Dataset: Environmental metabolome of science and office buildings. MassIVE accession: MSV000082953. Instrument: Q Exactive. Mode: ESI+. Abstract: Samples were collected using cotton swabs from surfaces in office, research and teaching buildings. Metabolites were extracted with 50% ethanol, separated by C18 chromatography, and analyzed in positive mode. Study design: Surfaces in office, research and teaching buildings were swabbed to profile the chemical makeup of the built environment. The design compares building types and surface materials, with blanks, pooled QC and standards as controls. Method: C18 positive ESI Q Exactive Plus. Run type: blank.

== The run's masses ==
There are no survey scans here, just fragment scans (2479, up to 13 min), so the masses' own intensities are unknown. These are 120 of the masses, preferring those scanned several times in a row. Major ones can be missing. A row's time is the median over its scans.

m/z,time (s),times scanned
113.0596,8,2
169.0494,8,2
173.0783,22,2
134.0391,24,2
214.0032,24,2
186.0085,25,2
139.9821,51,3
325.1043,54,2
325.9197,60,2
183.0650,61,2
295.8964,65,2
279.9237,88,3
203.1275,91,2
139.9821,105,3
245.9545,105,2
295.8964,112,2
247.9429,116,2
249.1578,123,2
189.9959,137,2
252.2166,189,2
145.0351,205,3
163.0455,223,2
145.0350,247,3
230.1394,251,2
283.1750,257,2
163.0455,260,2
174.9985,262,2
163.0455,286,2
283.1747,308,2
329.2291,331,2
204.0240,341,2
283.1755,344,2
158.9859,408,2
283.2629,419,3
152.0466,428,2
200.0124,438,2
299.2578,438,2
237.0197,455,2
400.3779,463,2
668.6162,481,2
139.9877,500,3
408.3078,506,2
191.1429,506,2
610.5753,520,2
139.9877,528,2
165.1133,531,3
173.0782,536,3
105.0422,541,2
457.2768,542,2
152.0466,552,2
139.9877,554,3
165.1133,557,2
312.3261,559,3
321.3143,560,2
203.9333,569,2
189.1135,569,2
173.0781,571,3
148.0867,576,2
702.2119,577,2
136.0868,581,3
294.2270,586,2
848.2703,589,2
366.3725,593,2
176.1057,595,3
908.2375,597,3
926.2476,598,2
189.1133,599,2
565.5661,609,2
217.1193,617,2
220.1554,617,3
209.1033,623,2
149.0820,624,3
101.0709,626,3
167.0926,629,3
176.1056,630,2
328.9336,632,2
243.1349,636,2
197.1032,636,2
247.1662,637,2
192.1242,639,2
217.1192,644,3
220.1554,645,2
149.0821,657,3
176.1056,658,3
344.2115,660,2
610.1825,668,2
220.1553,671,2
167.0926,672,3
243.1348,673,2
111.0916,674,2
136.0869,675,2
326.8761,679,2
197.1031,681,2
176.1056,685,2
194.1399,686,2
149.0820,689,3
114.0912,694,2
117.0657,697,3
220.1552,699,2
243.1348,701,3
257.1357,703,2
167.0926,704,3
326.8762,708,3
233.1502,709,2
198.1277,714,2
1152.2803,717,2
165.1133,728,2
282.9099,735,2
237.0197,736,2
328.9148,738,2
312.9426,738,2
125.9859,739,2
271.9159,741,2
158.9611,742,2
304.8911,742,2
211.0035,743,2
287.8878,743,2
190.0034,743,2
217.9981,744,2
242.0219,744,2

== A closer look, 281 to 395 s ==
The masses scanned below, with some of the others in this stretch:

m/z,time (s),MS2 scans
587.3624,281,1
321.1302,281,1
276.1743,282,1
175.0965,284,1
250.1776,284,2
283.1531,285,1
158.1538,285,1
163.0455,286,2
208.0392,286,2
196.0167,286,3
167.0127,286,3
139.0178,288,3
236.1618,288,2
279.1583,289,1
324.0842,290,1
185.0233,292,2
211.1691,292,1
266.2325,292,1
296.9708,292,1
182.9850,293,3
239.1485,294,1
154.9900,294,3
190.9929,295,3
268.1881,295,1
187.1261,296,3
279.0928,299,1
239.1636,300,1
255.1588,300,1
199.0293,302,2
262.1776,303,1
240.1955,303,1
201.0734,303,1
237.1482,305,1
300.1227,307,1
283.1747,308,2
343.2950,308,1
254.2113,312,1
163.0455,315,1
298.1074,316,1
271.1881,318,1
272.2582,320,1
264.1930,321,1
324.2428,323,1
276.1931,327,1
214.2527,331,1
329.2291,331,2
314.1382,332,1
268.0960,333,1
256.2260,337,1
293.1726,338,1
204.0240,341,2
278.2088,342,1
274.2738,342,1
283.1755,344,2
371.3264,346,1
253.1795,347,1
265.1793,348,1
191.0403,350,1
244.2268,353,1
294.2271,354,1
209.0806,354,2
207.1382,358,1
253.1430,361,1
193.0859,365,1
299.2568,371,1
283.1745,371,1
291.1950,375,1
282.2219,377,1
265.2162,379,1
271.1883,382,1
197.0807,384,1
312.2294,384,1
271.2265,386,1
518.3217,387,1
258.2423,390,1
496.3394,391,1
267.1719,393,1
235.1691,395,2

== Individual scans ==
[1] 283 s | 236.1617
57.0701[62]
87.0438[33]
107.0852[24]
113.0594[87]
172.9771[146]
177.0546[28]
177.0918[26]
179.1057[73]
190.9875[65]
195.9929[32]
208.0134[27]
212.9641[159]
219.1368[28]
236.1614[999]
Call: Ion formula C12H23NNaO2+; adduct and structure open. Another ion of the same compound would help confirm this.

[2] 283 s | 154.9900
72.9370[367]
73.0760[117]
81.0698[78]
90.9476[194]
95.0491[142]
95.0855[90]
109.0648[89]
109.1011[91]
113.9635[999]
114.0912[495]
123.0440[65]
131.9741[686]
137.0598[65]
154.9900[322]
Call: Likely iron adduct ion: FeC4H7N2O+. Confidence 0.93.

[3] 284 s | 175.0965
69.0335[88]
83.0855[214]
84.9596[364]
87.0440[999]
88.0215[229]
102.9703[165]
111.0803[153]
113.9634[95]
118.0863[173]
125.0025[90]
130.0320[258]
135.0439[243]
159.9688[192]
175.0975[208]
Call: Likely formula C8H14O4 ([M+H]+, ion C8H15O4+).

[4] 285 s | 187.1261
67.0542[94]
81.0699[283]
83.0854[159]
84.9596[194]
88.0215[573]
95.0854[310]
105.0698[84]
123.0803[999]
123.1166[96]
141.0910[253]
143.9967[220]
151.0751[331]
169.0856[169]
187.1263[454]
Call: Best ion formula, uncertain: C9H19N2S+.

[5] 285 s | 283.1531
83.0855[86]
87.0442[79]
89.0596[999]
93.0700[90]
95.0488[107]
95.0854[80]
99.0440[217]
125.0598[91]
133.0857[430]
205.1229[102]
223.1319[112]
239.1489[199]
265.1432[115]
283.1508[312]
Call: Likely formula C15H22O5 ([M+H]+, ion C15H23O5+). This scan alone may not settle the call. Confidence 0.82.
Fragment ions:
  m/z 83.0855 C6H11+
  m/z 87.0442 C4H7O2+ loss of C11H16O3
  m/z 89.0596 C4H9O2+ loss of C11H14O3
  m/z 93.0700 C7H9+ loss of C8H14O5
  m/z 95.0488 C6H7O+ loss of C9H16O4
  m/z 95.0854 C7H11+ loss of C8H12O5
  m/z 99.0440 C5H7O2+ loss of C10H16O3
  m/z 125.0598 C7H9O2+ loss of C8H14O3
  m/z 133.0857 C6H13O3+ loss of C9H10O2
  m/z 205.1229 C13H17O2+ loss of C2H6O3
  m/z 223.1319 C13H19O3+ loss of C2H4O2
  m/z 265.1432 C15H21O4+ loss of H2O
  m/z 283.1508 C15H23O5+ precursor

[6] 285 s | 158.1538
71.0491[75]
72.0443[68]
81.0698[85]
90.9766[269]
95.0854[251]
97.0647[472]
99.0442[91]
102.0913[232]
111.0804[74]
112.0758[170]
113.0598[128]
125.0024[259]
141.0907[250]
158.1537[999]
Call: Likely formula C9H19NO ([M+H]+, ion C9H20NO+).

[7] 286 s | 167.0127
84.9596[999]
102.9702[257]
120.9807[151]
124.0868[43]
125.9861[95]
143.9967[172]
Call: Likely inorganic or metal-containing ion. Confidence 0.80.

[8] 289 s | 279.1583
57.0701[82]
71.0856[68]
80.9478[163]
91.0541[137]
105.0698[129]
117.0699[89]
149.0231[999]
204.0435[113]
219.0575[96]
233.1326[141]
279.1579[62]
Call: Likely formula C16H22O4 ([M+H]+, ion C16H23O4+). Confidence 0.89.
Candidates for C16H22O4 [M+H]+, with the chance of each:
  13% Dibutyl phthalate, CCCCOC(=O)c1ccccc1C(=O)OCCCC
  5% Diisobutyl phthalate, CC(C)COC(=O)c1ccccc1C(=O)OCC(C)C
  4% O=C1CCC2(CC1)OOC1(O2)C2CC3CC(C2)CC1C3
  3% MEHP, CCCCC(CC)COC(=O)c1ccccc1C(=O)O
  75% something else
Fragment ions:
  m/z 57.0701 C4H9+
  m/z 71.0856 C5H11+
  m/z 91.0541 C7H7+ loss of C9H16O4
  m/z 105.0698 C8H9+ loss of C8H14O4
  m/z 117.0699 C9H9+ loss of C7H14O4
  m/z 149.0231 C8H5O3+ loss of C8H18O
  m/z 279.1579 C16H23O4+ precursor

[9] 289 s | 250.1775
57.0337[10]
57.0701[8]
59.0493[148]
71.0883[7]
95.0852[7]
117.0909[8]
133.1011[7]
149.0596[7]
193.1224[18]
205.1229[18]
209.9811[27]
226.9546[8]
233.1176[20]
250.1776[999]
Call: Tentatively 13-aminotridec-8-enoic acid, NCCCCC=CCCCCCCC(=O)O or a related isomer (C13H25NO2, [M+Na]+). Another ion of the same compound would help confirm this. Confidence 0.64.
Fragment ions:
  m/z 57.0337 C3H5O+ loss of C10H20NNaO
  m/z 57.0701 C4H9+ loss of C9H16NNaO2
  m/z 59.0493 C3H7O+ loss of C10H18NNaO
  m/z 95.0852 C7H11+ loss of C6H14NNaO2
  m/z 117.0909 C6H13O2+ loss of C7H12NNa
  m/z 133.1011 C10H13+
  m/z 250.1776 C13H25NNaO2+ precursor

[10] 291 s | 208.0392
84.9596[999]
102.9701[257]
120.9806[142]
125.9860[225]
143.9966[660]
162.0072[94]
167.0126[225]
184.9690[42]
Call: Likely calcium adduct ion: CaC7H10N3O2+. Confidence 0.63.

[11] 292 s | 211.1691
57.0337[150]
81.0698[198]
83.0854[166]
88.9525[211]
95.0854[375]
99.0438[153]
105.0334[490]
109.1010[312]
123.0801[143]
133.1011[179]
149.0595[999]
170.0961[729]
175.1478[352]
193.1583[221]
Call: Likely formula C13H22O2 ([M+H]+, ion C13H23O2+). Confidence 0.81.
Fragment ions:
  m/z 57.0337 C3H5O+ loss of C10H18O
  m/z 81.0698 C6H9+ loss of C7H14O2
  m/z 83.0854 C6H11+ loss of C7H12O2
  m/z 95.0854 C7H11+ loss of C6H12O2
  m/z 99.0438 C5H7O2+ loss of C8H16
  m/z 109.1010 C8H13+ loss of C5H10O2
  m/z 123.0801 C8H11O+ loss of C5H12O
  m/z 133.1011 C10H13+
  m/z 175.1478 C13H19+ loss of 2 H2O
  m/z 193.1583 C13H21O+ loss of H2O

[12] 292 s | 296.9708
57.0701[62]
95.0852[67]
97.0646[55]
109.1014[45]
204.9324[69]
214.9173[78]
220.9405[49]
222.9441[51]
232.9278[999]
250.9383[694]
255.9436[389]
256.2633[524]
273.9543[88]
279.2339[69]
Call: Likely inorganic or metal-containing ion. Confidence 0.80.

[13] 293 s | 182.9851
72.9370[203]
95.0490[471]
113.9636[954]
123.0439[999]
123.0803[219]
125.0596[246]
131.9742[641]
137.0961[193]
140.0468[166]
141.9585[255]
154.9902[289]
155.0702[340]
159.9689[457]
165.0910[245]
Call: Likely iron adduct ion: FeC5H7N2O2+. This scan alone may not settle the call. Confidence 0.92.

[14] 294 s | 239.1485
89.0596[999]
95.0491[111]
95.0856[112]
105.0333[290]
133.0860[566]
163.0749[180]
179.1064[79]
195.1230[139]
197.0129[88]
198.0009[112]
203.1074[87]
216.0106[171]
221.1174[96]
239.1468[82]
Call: Tentatively pentaethylene glycol, OCCOCCOCCOCCOCCO or a related isomer (C10H22O6, [M+H]+). Confidence 0.70.
Candidates for C10H22O6 [M+H]+, with the chance of each:
  31% pentaethylene glycol, OCCOCCOCCOCCOCCO
  69% something else
Fragment ions:
  m/z 89.0596 C4H9O2+ loss of C6H14O4
  m/z 95.0491 C6H7O+
  m/z 95.0856 C7H11+
  m/z 105.0333 C7H5O+
  m/z 133.0860 C6H13O3+ loss of C4H10O3
  m/z 195.1230 C8H19O5+ loss of C2H4O
  m/z 239.1468 C10H23O6+ precursor

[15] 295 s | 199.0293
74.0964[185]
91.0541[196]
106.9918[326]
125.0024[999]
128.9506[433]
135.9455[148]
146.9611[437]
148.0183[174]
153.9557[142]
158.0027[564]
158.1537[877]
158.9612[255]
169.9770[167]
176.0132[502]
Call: Likely iron adduct ion: FeC7H13NO2+. This scan alone may not settle the call. Confidence 0.91.

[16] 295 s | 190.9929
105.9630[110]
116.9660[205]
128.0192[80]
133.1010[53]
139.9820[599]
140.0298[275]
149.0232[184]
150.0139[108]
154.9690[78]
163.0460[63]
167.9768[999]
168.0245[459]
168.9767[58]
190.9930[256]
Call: Likely inorganic or metal-containing ion. Confidence 0.80.

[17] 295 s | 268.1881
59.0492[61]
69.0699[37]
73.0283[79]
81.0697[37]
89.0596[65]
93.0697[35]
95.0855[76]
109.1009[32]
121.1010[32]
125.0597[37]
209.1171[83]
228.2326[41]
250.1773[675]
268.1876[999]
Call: Mass differences fit H2O to 250.1773. Small ions: 89.0596 C4H9O2+, 73.0283 C3H5O2+, 69.0699 C5H9+, 59.0492 C3H7O+. Formula candidates: C13H27NNaO3+ 0.38.

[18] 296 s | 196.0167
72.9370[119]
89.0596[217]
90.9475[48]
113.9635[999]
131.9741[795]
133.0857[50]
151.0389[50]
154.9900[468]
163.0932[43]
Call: Likely iron adduct ion: FeC6H10N3O+. Confidence 0.73.

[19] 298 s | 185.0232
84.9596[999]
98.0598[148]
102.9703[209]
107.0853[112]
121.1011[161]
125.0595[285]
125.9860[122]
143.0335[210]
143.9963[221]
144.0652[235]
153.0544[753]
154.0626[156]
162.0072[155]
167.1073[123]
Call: Best ion formula, uncertain: C11H5O3+. May be an in-source fragment. Much of the strong signal is not assigned to this ion.

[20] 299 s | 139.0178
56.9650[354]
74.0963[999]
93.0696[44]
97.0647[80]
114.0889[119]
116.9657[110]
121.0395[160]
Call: No annotation.

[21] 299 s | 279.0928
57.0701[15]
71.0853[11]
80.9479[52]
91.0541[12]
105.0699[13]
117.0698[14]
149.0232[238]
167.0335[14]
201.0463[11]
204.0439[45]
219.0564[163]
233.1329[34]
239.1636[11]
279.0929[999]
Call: Ion formula C18H16OP+; adduct and structure open.

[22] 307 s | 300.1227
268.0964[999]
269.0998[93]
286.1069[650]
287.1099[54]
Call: Likely formula C17H17NO4 ([M+H]+, ion C17H18NO4+). Confidence 0.96.
Candidates for C17H17NO4 [M+H]+, with the chance of each:
  20% COC(=O)c1cc2cc3c4c(c2oc1=O)CCCN4CCC3 (in silico)
  80% something else
Fragment ions:
  m/z 268.0964 C16H14NO3+ loss of CH4O
  m/z 286.1069 C16H16NO4+ loss of CH2

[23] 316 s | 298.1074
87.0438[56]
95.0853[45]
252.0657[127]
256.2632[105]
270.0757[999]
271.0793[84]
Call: Likely formula C17H15NO4 ([M+H]+, ion C17H16NO4+). Confidence 0.72.
Fragment ions:
  m/z 87.0438 C4H7O2+
  m/z 95.0853 C7H11+
  m/z 252.0657 C15H10NO3+ loss of C2H6O
  m/z 270.0757 C15H12NO4+ loss of C2H4

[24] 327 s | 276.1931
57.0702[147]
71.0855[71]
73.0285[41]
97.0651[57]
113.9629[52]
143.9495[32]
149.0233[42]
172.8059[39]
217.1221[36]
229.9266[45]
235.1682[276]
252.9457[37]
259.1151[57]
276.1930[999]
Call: Ion formula C15H27NNaO2+; adduct and structure open. Another ion of the same compound would help confirm this. Confidence 0.98.
Fragment ions:
  m/z 57.0702 C4H9+
  m/z 71.0855 C5H11+
  m/z 73.0285 C3H5O2+
  m/z 97.0651 C6H9O+ loss of C9H18NNaO
  m/z 235.1682 C15H23O2+
  m/z 276.1930 C15H27NNaO2+ precursor

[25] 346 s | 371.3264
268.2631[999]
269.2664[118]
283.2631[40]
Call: Ion formula C21H43N2O3+; adduct and structure open. Confidence 1.00.
Fragment ions:
  m/z 268.2631 C17H34NO+ loss of C4H9NO2
  m/z 283.2631 C18H35O2+ loss of C3H8N2O

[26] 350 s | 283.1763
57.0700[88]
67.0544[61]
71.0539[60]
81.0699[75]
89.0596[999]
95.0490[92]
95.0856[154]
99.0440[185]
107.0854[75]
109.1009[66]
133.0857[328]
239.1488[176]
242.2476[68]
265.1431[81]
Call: Formula candidates: C13H23N4O3+ 0.64. The first would be C13H22N4O3 as [M+H]+. Under C13H23N4O3+: peaks explained: 109.1009 C8H13+, 107.0854 C8H11+, 99.0440 C5H7O2+, 95.0856 C7H11+, 95.0490 C6H7O+, 81.0699 C6H9+, 67.0544 C5H7+, 57.0700 C4H9+.

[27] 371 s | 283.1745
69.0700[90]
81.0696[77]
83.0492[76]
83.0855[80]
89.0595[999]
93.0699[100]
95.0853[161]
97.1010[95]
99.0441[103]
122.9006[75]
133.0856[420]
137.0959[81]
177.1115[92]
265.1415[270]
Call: Likely formula C12H26O7 ([M+H]+, ion C12H27O7+). Confidence 0.91. Class: Organooxygen compounds.
Candidates for C12H26O7 [M+H]+, with the chance of each:
  48% Hexaethylene glycol, OCCOCCOCCOCCOCCOCCO
  52% something else
Fragment ions:
  m/z 69.0700 C5H9+
  m/z 81.0696 C6H9+
  m/z 83.0492 C5H7O+
  m/z 83.0855 C6H11+
  m/z 89.0595 C4H9O2+ loss of C8H18O5
  m/z 93.0699 C7H9+
  m/z 95.0853 C7H11+
  m/z 97.1010 C7H13+
  m/z 99.0441 C5H7O2+
  m/z 133.0856 C6H13O3+ loss of C6H14O4
  m/z 137.0959 C9H13O+
  m/z 177.1115 C8H17O4+ loss of C4H10O3

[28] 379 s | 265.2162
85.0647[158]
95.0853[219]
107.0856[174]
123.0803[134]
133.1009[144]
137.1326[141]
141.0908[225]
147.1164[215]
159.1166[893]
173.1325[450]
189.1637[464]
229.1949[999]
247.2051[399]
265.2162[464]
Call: Ion formula C17H29O2+; adduct and structure open. Confidence 0.99.
Fragment ions:
  m/z 85.0647 C5H9O+ loss of C12H20O
  m/z 95.0853 C7H11+ loss of C10H18O2
  m/z 107.0856 C8H11+ loss of C9H18O2
  m/z 123.0803 C8H11O+ loss of C9H18O
  m/z 133.1009 C10H13+ loss of C7H16O2
  m/z 137.1326 C10H17+ loss of C7H12O2
  m/z 141.0908 C8H13O2+ loss of C9H16
  m/z 147.1164 C11H15+ loss of C6H14O2
  m/z 189.1637 C14H21+ loss of C3H8O2
  m/z 229.1949 C17H25+ loss of 2 H2O
  m/z 247.2051 C17H27O+ loss of H2O
  m/z 265.2162 C17H29O2+ precursor

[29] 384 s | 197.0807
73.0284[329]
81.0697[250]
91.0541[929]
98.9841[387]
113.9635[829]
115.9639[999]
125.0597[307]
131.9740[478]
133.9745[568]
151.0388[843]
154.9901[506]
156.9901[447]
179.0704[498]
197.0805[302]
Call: Ion formula C10H13O4+; adduct and structure open.

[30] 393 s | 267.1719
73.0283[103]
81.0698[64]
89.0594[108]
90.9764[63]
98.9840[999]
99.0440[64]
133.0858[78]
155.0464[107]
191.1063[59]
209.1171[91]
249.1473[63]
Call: Likely formula C12H27O4P ([M+H]+, ion C12H28O4P+). Confidence 0.99.
Candidates for C12H27O4P [M+H]+, with the chance of each:
  13% Tributyl phosphate, CCCCOP(=O)(OCCCC)OCCCC
  87% something else
Fragment ions:
  m/z 81.0698 C6H9+
  m/z 98.9840 H4O4P+ loss of C12H24
  m/z 155.0464 C4H12O4P+ loss of C8H16

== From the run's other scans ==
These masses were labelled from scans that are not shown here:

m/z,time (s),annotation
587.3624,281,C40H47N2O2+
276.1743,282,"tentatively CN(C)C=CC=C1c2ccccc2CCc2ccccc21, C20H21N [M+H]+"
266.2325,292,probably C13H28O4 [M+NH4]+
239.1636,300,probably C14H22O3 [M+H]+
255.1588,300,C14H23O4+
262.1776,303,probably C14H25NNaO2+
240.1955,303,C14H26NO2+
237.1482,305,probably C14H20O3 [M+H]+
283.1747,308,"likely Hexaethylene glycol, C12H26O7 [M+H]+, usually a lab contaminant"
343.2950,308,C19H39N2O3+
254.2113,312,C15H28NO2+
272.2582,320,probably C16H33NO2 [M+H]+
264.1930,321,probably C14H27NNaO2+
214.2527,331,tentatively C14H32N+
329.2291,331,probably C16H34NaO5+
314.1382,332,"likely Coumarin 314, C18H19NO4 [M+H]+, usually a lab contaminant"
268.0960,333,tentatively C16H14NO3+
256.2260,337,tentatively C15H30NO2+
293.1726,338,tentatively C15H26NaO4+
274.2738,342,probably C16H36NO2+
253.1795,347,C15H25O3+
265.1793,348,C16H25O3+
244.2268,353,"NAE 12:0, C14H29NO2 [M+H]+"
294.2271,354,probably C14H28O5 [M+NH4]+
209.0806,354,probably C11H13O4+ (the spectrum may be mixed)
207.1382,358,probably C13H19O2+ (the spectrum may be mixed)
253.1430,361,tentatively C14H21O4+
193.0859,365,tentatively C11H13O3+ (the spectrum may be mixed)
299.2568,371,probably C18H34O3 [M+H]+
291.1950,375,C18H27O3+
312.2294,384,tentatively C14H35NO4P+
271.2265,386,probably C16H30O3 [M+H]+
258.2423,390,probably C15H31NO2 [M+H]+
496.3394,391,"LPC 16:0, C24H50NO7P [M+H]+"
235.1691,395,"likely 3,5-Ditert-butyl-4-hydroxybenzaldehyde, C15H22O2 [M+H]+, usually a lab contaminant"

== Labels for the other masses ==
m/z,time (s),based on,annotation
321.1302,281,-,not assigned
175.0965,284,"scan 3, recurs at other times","probably C8H14O4 [M+H]+ (perhaps background, or a peak's tail)"
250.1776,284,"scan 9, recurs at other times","tentatively 13-aminotridec-8-enoic acid or an isomer, C13H25NO2 [M+Na]+ (perhaps background, or a peak's tail)"
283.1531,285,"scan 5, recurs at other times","probably C15H22O5 [M+H]+ (perhaps background, or a peak's tail)"
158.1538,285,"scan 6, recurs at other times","probably C9H19NO [M+H]+ (perhaps background, or a peak's tail)"
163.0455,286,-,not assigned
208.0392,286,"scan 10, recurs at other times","probably a calcium adduct ion (perhaps background, or a peak's tail)"
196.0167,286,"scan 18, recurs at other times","probably an iron adduct ion (perhaps background, or a peak's tail)"
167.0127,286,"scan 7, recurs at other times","probably an inorganic or metal-containing ion (perhaps background, or a peak's tail)"
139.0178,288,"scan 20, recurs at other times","not assigned (perhaps background, or a peak's tail)"
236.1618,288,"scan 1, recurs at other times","probably C12H23NNaO2+ (perhaps background, or a peak's tail)"
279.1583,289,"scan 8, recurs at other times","probably C16H22O4 [M+H]+ (perhaps background, or a peak's tail)"
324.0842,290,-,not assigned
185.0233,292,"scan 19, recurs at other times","tentatively C11H5O3+ (the spectrum may be mixed) (perhaps background, or a peak's tail)"
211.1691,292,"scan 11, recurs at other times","probably C13H22O2 [M+H]+ (perhaps background, or a peak's tail)"
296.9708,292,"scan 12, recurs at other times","probably an inorganic or metal-containing ion (perhaps background, or a peak's tail)"
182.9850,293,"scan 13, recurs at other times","probably an iron adduct ion (perhaps background, or a peak's tail)"
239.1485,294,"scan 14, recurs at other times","tentatively pentaethylene glycol or an isomer, C10H22O6 [M+H]+, usually a lab contaminant (perhaps background, or a peak's tail)"
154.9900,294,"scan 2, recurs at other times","probably an iron adduct ion (perhaps background, or a peak's tail)"
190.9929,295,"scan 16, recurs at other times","probably an inorganic or metal-containing ion (perhaps background, or a peak's tail)"
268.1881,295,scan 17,not assigned
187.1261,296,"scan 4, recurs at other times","tentatively C9H19N2S+ (perhaps background, or a peak's tail)"
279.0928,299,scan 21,probably C18H16OP+
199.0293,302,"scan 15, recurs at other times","probably an iron adduct ion (perhaps background, or a peak's tail)"
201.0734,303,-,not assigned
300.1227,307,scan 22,probably C17H17NO4 [M+H]+
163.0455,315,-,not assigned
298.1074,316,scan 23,probably C17H15NO4 [M+H]+
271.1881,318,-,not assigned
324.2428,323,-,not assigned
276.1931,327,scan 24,probably C15H27NNaO2+
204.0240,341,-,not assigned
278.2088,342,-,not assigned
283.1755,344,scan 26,not assigned
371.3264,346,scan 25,C21H43N2O3+
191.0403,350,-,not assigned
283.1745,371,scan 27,probably C12H26O7 [M+H]+
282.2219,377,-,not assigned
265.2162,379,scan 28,C17H29O2+
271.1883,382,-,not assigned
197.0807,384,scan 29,probably C10H13O4+
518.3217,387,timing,probably [M+Na]+ of the molecule that gives 496.3394 (LPC 16:0)
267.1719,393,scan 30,probably C12H27O4P [M+H]+

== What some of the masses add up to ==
- At 391 s, 2 masses probably come from one molecule, LPC 16:0 (C24H50NO7P): 496.3394 [M+H]+ and 518.3217 [M+Na]+.